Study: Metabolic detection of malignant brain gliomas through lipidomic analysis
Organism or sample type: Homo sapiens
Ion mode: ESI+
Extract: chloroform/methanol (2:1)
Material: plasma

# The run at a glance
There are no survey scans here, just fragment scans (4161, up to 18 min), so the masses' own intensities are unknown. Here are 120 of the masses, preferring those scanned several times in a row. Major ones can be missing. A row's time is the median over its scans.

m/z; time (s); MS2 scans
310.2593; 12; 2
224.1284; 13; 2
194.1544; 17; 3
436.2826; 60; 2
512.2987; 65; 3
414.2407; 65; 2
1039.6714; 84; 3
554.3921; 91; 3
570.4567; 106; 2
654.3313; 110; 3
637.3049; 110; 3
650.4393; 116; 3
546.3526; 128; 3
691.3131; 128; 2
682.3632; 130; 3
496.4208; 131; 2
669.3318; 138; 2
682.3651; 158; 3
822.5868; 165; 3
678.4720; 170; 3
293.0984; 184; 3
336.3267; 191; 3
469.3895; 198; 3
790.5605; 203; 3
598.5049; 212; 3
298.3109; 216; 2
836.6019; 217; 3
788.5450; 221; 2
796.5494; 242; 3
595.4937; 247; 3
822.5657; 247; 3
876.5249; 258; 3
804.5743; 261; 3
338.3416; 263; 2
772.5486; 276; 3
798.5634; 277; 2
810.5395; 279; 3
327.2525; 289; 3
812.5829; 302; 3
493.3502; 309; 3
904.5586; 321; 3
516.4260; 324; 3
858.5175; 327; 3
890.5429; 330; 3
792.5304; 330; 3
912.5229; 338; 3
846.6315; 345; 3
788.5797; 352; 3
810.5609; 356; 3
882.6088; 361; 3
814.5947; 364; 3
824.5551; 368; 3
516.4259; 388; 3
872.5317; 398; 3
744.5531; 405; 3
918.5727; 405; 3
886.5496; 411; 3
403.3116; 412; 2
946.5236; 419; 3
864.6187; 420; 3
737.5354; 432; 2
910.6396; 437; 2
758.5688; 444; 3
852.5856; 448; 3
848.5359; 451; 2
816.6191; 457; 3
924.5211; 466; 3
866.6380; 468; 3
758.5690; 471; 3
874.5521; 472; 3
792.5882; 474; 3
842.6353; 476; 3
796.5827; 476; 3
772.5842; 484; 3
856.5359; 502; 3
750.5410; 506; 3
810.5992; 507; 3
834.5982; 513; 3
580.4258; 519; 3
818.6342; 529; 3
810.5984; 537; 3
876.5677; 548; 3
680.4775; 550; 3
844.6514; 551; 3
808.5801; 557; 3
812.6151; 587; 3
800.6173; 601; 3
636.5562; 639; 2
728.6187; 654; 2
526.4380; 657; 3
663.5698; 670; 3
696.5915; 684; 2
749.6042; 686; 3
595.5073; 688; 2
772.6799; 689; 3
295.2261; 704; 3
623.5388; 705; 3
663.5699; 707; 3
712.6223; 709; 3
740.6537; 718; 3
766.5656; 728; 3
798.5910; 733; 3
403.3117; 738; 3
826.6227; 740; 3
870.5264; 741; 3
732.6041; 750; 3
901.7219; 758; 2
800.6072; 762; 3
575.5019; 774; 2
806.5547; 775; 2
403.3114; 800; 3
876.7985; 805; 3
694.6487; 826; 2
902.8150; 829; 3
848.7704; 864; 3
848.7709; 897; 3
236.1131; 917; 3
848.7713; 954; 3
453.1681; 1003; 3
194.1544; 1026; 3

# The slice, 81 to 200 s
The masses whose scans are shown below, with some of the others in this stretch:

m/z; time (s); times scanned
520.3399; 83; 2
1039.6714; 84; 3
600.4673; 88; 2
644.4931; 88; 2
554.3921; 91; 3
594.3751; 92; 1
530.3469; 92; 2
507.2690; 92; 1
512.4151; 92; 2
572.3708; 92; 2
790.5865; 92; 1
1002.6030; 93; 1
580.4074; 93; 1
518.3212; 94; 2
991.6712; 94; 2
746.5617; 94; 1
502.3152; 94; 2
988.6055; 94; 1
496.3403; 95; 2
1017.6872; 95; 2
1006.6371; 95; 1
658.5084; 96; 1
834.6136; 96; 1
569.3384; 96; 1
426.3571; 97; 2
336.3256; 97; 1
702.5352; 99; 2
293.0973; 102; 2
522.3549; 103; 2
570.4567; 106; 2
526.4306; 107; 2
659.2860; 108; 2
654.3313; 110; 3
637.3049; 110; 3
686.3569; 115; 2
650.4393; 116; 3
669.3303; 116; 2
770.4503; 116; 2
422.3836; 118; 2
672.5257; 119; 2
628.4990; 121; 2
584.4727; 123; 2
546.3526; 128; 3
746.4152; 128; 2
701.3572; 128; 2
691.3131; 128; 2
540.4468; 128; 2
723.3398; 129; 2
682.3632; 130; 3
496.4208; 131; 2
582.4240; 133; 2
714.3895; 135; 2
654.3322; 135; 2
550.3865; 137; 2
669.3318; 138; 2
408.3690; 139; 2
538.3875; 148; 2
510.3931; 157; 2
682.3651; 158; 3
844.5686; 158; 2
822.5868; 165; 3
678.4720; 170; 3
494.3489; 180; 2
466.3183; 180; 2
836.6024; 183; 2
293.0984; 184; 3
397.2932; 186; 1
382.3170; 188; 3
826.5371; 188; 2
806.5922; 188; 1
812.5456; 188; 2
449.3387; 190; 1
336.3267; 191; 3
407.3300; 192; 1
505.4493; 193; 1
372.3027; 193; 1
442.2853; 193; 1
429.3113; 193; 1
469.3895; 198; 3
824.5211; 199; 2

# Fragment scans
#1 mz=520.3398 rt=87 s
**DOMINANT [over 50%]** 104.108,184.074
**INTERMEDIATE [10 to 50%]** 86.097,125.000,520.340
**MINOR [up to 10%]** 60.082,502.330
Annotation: Fragments are those of a lysophosphatidylcholine. Mass fits LPC 18:2, C26H50NO7P, as [M+H]+.
Peak formulas, by exact mass:
60.082: C3H10N+
86.097: C5H12N+
104.108: C5H14NO+
125.000: C2H6O4P+
502.330: C26H49NO6P+ loss of H2O
520.340: C26H51NO7P+ (precursor)

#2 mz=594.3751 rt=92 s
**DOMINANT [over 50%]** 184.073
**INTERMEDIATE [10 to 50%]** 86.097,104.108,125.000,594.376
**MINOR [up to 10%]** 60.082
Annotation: A weak lead: PC 21:1;O, C29H56NO9P, [M+H]+. (p = 0.53).
Peak formulas, by exact mass:
60.082: C3H10N+
86.097: C5H12N+
104.108: C5H14NO+
125.000: C2H6O4P+
594.376: C29H57NO9P+ (precursor)

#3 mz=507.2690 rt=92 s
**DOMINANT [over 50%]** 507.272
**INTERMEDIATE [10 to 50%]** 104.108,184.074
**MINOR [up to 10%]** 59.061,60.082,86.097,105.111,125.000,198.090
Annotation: By mass alone: 104.108 C5H14NO+, 86.097 C5H12N+, 60.082 C3H10N+, 59.061 C2H7N2+.

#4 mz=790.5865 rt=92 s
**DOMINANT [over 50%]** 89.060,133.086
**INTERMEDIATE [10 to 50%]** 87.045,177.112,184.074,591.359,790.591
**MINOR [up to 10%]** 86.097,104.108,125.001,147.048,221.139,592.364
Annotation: By mass alone: 104.108 C5H14NO+, 89.060 C4H9O2+, 87.045 C4H7O2+, 86.097 C5H12N+.

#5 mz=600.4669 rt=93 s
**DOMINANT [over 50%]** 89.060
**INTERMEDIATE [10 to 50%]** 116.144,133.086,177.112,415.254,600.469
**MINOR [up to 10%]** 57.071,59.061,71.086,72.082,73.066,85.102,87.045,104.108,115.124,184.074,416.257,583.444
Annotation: Likely Polidocanol, CCCCCCCCCCCCOCCOCCOCCOCCOCCOCCOCCOCCOCCO or a close isomer (C30H62O10, [M+NH4]+). (p = 0.80). Class: Organooxygen compounds.
Peak formulas, by exact mass:
57.071: C4H9+
71.086: C5H11+
73.066: C4H9O+
85.102: C6H13+
87.045: C4H7O2+
89.060: C4H9O2+
133.086: C6H13O3+
177.112: C8H17O4+
415.254: C18H39O10+
583.444: C30H63O10+ loss of NH3
600.469: C30H66NO10+ (precursor)

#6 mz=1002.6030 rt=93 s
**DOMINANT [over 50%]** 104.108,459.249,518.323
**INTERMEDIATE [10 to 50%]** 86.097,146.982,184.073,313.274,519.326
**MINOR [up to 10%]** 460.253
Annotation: By mass alone: 104.108 C5H14NO+, 86.097 C5H12N+.

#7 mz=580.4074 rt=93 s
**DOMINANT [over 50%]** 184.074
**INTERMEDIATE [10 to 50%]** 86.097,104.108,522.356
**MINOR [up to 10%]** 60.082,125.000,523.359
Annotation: Tentative composition C28H59N3O7P+. (p = 0.74). Class: Glycerophospholipids.
Peak formulas, by exact mass:
60.082: C3H10N+
86.097: C5H12N+
104.108: C5H14NO+
125.000: C2H6O4P+
522.356: C26H53NO7P+ loss of C2H6N2

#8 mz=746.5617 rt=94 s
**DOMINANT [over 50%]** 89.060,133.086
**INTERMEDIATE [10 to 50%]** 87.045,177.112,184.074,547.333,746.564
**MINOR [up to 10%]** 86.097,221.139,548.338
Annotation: Tentative composition C37H80NO13+. (p = 0.66). Class: Organooxygen compounds.
Ranked candidates for C37H76O13 [M+NH4]+:
CCCCCCCCCCCCCOCCOCCOCCOCCOCCOCCOCCOCCOCCOCCOCCOCCO (0.16)
CCCCCCCCCCCC(C)OCCOCCOCCOCCOCCOCCOCCOCCOCCOCCOCCOCCO (in silico) (0.06)
other (0.78)
Peak formulas, by exact mass:
87.045: C4H7O2+
89.060: C4H9O2+
133.086: C6H13O3+
177.112: C8H17O4+
221.139: C10H21O5+
547.333: C24H51O13+
746.564: C37H80NO13+ (precursor)

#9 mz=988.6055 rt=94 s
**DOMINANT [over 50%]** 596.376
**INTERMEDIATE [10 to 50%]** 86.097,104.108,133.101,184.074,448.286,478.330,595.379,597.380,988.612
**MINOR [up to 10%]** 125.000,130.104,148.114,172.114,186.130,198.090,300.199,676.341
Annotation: By mass alone: 133.101 C10H13+, 104.108 C5H14NO+, 86.097 C5H12N+.

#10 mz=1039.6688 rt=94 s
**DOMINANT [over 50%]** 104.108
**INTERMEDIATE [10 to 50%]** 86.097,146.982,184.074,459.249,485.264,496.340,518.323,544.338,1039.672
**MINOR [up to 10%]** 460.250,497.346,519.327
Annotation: Elutes with scan 1, and together they fit one molecule, C26H50NO7P, as [M+H]+ there and [2M+H]+ here. Likely the lipid LPC 18:2 (C26H50NO7P, [2M+H]+). Another ion of the same compound would help confirm this. (p = 0.86).
Peak formulas, by exact mass:
86.097: C5H12N+
104.108: C5H14NO+
1039.672: C52H101N2O14P2+ (precursor)

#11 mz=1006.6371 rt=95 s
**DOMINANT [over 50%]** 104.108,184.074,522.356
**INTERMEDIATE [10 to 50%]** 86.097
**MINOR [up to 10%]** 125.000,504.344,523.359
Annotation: By mass alone: 104.108 C5H14NO+, 86.097 C5H12N+.

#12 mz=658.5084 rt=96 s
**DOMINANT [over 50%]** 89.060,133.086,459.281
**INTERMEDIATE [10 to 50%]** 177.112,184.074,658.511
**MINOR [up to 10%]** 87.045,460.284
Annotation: Ion C33H72NO11+, likely [M+NH4]+ of C33H68O11; structure open. (p = 0.76). Class: Organooxygen compounds.
Ranked candidates for C33H68O11 [M+NH4]+:
C13-Alcohol-10-ethoxylate, CCCCCCCCCCCCCOCCOCCOCCOCCOCCOCCOCCOCCOCCOCCO (0.23)
CCCCCCCCCCCC(C)OCCOCCOCCOCCOCCOCCOCCOCCOCCOCCO (0.20)
CC(C)CCCCCCCCCCOCCOCCOCCOCCOCCOCCOCCOCCOCCOCCO (0.05)
other (0.52)
Peak formulas, by exact mass:
87.045: C4H7O2+
89.060: C4H9O2+
133.086: C6H13O3+
177.112: C8H17O4+
459.281: C20H43O11+
658.511: C33H72NO11+ (precursor)

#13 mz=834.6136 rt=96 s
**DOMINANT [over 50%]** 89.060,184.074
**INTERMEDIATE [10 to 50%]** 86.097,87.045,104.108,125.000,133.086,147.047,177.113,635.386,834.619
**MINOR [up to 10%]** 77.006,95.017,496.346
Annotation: By mass alone: 104.108 C5H14NO+, 89.060 C4H9O2+, 87.045 C4H7O2+, 86.097 C5H12N+.

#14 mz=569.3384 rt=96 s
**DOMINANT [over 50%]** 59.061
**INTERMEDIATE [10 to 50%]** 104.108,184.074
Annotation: By mass alone: 104.108 C5H14NO+, 59.061 C2H7N2+.

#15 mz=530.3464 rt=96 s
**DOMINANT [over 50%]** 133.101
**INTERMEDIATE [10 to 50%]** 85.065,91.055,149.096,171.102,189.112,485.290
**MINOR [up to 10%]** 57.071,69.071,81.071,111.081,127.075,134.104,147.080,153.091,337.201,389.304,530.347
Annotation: Ion C31H48NO6+, likely [M+NH4]+ of C31H44O6; structure open. (p = 0.89). Class: Benzene and substituted derivatives.
Peak formulas, by exact mass:
57.071: C4H9+
69.071: C5H9+
81.071: C6H9+
85.065: C5H9O+
91.055: C7H7+
111.081: C7H11O+
127.075: C7H11O2+
133.101: C10H13+
147.080: C10H11O+
149.096: C10H13O+
153.091: C9H13O2+
171.102: C9H15O3+
189.112: C9H17O4+
337.201: C19H29O5+
389.304: C25H41O3+
485.290: C29H41O6+ loss of C2H7N
530.347: C31H48NO6+ (precursor)

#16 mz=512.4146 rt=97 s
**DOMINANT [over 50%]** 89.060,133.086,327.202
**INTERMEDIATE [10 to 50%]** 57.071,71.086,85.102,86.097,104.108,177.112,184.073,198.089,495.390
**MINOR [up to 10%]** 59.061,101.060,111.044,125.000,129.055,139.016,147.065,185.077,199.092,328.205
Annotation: Neutral losses: NH3 to 495.390. By mass alone: 104.108 C5H14NO+, 89.060 C4H9O2+, 86.097 C5H12N+, 85.102 C6H13+, 71.086 C5H11+, 59.061 C2H7N2+, 57.071 C4H9+.

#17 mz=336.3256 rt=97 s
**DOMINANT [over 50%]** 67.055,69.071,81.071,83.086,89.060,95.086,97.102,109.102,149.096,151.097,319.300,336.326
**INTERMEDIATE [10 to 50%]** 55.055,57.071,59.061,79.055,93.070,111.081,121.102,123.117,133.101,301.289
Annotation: A weak lead: FA 22:2 amide, C22H41NO, [M+H]+. (p = 0.89).
Peak formulas, by exact mass:
55.055: C4H7+
57.071: C4H9+
67.055: C5H7+
69.071: C5H9+
79.055: C6H7+
81.071: C6H9+
83.086: C6H11+
93.070: C7H9+
95.086: C7H11+
97.102: C7H13+
109.102: C8H13+
111.081: C7H11O+
121.102: C9H13+
123.117: C9H15+
133.101: C10H13+
149.096: C10H13O+
301.289: C22H37+ loss of H2O + NH3
319.300: C22H39O+ loss of NH3
336.326: C22H42NO+ (precursor)

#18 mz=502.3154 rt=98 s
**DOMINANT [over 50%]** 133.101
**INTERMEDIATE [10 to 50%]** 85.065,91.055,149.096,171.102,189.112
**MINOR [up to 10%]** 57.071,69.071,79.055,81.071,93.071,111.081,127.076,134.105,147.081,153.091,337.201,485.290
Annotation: [M+NH4]+ of C29H40O6; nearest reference CCCc1ccc(C2OC(C(O)CO)C3OC(c4ccc(CCC)cc4)OC(CCC)C3O2)cc1, or a close isomer. Belongs to Benzenoids > Benzene and substituted derivatives.
Peak formulas, by exact mass:
79.055: C6H7+
85.065: C5H9O+
91.055: C7H7+
133.101: C10H13+
147.081: C10H11O+
149.096: C10H13O+
153.091: C9H13O2+
171.102: C9H15O3+
189.112: C9H17O4+
485.290: C29H41O6+ loss of NH3

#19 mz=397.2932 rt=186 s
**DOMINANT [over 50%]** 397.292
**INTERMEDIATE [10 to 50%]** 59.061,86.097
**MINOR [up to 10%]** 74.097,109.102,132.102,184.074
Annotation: By mass alone: 86.097 C5H12N+, 59.061 C2H7N2+.

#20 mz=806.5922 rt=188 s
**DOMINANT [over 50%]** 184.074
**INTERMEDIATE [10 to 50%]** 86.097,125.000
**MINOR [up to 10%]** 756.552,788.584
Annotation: A weak lead: PC 35:1;O2, C43H84NO10P, [M+H]+. (p = 0.57).
Peak formulas, by exact mass:
86.097: C5H12N+
125.000: C2H6O4P+
756.552: C42H79NO8P+
788.584: C43H83NO9P+ loss of H2O

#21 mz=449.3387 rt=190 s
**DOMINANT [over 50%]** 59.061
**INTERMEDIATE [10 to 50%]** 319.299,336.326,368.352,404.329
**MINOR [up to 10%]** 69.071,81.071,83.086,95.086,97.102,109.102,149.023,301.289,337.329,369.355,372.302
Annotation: By mass alone: 109.102 C8H13+, 97.102 C7H13+, 95.086 C7H11+, 83.086 C6H11+, 81.071 C6H9+, 69.071 C5H9+, 59.061 C2H7N2+.

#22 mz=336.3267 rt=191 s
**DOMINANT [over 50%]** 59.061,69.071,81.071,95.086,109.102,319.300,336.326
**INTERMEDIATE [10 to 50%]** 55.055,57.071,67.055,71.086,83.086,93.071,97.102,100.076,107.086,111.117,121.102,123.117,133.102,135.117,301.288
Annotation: Composition C22H42NO+; not identified further. A better scan would help confirm this. (p = 0.91).
Peak formulas, by exact mass:
55.055: C4H7+
57.071: C4H9+
67.055: C5H7+
69.071: C5H9+
71.086: C5H11+
81.071: C6H9+
83.086: C6H11+
93.071: C7H9+
95.086: C7H11+
97.102: C7H13+
100.076: C5H10NO+
107.086: C8H11+
109.102: C8H13+
111.117: C8H15+
121.102: C9H13+
123.117: C9H15+
133.102: C10H13+
135.117: C10H15+
301.288: C22H37+ loss of H2O + NH3
319.300: C22H39O+ loss of NH3
336.326: C22H42NO+ (precursor)

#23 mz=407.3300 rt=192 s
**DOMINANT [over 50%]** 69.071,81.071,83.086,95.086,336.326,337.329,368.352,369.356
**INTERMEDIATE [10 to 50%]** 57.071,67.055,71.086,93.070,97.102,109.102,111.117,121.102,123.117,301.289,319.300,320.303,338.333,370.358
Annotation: By mass alone: 123.117 C9H15+, 121.102 C9H13+, 111.117 C8H15+, 109.102 C8H13+, 97.102 C7H13+, 95.086 C7H11+, 93.070 C7H9+, 83.086 C6H11+, 81.071 C6H9+, 71.086 C5H11+, 69.071 C5H9+, 67.055 C5H7+, 57.071 C4H9+.

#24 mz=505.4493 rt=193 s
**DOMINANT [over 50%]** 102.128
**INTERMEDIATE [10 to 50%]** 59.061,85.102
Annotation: Formula candidates: C35H57N2+, score 0.70. Assuming C35H57N2+: fragment formulas: 102.128 C6H16N+, 85.102 C6H13+, 59.061 C2H7N2+.

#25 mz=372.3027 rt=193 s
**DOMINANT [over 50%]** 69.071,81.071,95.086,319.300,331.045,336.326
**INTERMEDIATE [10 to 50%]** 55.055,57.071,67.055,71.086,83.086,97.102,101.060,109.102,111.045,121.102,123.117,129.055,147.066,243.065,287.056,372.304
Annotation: Neutral losses: HCl to 336.326. By mass alone: 123.117 C9H15+, 121.102 C9H13+, 109.102 C8H13+, 97.102 C7H13+, 95.086 C7H11+, 83.086 C6H11+, 81.071 C6H9+, 71.086 C5H11+, 69.071 C5H9+, 67.055 C5H7+, 57.071 C4H9+, 55.055 C4H7+.

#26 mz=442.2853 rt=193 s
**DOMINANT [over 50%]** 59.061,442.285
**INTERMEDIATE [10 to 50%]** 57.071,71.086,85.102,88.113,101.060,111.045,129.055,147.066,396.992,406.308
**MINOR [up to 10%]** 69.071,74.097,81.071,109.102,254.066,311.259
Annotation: By mass alone: 109.102 C8H13+, 88.113 C5H14N+, 85.102 C6H13+, 81.071 C6H9+, 74.097 C4H12N+, 71.086 C5H11+, 69.071 C5H9+, 59.061 C2H7N2+, 57.071 C4H9+.

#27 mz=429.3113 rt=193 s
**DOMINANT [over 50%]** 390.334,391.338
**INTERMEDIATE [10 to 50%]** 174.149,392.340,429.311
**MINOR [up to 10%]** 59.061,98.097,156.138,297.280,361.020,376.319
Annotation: By mass alone: 98.097 C6H12N+, 59.061 C2H7N2+.

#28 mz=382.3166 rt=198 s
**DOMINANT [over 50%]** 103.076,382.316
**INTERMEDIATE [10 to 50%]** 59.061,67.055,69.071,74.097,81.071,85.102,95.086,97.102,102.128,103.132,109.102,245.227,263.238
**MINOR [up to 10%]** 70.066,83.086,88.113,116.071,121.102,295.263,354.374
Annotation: By mass alone: 121.102 C9H13+, 116.071 C5H10NO2+, 109.102 C8H13+, 102.128 C6H16N+, 97.102 C7H13+, 95.086 C7H11+, 88.113 C5H14N+, 85.102 C6H13+, 83.086 C6H11+, 81.071 C6H9+, 74.097 C4H12N+, 70.066 C4H8N+, 69.071 C5H9+, 67.055 C5H7+, 59.061 C2H7N2+. Formula candidates: C20H40N5O2+, score 0.13.

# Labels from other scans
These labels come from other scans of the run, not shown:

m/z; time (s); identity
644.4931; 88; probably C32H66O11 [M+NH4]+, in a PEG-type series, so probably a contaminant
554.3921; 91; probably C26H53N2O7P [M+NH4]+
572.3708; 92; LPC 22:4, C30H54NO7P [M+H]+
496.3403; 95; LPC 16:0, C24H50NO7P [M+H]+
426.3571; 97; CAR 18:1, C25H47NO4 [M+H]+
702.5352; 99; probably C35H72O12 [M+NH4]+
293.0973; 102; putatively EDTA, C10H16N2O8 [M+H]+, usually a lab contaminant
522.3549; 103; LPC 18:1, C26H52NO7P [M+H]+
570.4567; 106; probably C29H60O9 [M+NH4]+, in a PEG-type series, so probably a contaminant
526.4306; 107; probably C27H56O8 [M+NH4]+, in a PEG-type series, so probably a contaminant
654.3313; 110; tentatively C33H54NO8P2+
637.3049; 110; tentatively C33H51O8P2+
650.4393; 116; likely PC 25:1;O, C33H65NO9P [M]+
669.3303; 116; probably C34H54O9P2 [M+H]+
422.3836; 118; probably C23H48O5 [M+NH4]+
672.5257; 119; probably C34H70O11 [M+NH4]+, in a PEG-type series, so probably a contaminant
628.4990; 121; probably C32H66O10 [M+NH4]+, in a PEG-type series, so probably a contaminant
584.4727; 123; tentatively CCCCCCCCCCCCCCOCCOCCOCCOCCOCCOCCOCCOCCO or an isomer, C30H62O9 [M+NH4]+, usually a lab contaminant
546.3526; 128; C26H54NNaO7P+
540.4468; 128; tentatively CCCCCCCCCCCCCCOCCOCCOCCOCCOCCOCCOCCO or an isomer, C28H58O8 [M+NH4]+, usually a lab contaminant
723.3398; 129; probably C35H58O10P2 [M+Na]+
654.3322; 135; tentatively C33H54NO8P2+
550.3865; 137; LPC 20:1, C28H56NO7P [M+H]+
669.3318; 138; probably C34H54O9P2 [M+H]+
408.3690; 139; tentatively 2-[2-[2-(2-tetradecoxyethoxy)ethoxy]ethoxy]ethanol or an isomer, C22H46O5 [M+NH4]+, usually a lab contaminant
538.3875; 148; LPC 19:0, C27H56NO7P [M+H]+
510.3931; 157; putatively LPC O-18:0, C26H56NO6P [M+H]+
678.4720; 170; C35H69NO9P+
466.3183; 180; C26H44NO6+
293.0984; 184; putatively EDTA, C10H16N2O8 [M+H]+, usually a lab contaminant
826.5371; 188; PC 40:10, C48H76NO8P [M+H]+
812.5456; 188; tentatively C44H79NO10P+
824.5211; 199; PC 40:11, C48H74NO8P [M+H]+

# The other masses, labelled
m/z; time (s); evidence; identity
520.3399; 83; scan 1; LPC 18:2, C26H50NO7P [M+H]+
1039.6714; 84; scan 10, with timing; probably [2M+H]+ of the molecule that gives 520.3399 (LPC 18:2)
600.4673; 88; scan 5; likely Polidocanol or an isomer, C30H62O10 [M+NH4]+, usually a lab contaminant
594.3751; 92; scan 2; tentatively PC 21:1;O, C29H56NO9P [M+H]+
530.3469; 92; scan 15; probably C31H44O6 [M+NH4]+
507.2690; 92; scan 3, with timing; probably [M+Na]+ of the molecule that gives 502.3152 (C29H40O6)
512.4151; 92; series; probably an ethoxylated polymer, one of a series 44.026 Da apart in neutral mass
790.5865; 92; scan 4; not assigned
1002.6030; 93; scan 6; not assigned
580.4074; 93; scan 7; tentatively C28H59N3O7P+
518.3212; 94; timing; probably [M+Na]+ of the molecule that gives 496.3403 (LPC 16:0)
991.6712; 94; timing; probably [2M+H]+ of the molecule that gives 496.3403 (LPC 16:0)
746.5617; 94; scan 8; tentatively C37H80NO13+
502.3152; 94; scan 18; tentatively CCCc1ccc(C2OC(C(O)CO)C3OC(c4ccc(CCC)cc4)OC(CCC)C3O2)cc1 or an isomer, C29H40O6 [M+NH4]+
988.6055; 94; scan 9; not assigned
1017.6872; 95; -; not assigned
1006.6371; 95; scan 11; not assigned
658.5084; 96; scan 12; probably C33H68O11 [M+NH4]+
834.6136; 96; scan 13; not assigned
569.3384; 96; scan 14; not assigned
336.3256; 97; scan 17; tentatively FA 22:2 amide, C22H41NO [M+H]+, usually a lab contaminant
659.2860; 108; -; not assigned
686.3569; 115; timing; probably [M+NH4]+ of the molecule that gives 669.3303 (C34H54O9P2)
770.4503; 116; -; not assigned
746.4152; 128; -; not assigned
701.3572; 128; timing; probably [M+H]+ of the molecule that gives 723.3398 (C35H58O10P2)
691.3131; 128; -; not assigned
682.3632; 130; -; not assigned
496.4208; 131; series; probably an ethoxylated polymer, one of a series 44.026 Da apart in neutral mass
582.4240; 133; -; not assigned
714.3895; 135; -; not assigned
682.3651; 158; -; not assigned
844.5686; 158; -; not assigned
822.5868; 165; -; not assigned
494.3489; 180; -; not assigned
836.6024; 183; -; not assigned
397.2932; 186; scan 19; not assigned
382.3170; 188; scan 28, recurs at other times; not assigned (perhaps background, or a peak's tail)
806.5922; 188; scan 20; tentatively PC 35:1;O2, C43H84NO10P [M+H]+
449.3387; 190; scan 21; not assigned
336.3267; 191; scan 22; probably C22H42NO+
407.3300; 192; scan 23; not assigned
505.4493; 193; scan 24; not assigned
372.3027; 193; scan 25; not assigned
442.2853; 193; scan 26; not assigned
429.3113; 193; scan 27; not assigned
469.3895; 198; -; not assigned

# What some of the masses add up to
- At 83 s, 2 masses probably come from one molecule, LPC 18:2 (C26H50NO7P): 520.3399 [M+H]+ and 1039.6714 [2M+H]+.
- At 94 s, 2 masses probably come from one molecule, tentatively CCCc1ccc(C2OC(C(O)CO)C3OC(c4ccc(CCC)cc4)OC(CCC)C3O2)cc1 or an isomer (C29H40O6): 502.3152 [M+NH4]+ and 507.2690 [M+Na]+.
- At 95 s, 3 masses probably come from one molecule, LPC 16:0 (C24H50NO7P): 496.3403 [M+H]+, 518.3212 [M+Na]+ and 991.6712 [2M+H]+.
- At 116 s, 2 masses probably come from one molecule, C34H54O9P2: 669.3303 [M+H]+ and 686.3569 [M+NH4]+.
- At 129 s, 2 masses probably come from one molecule, C35H58O10P2: 723.3398 [M+Na]+ and 701.3572 [M+H]+.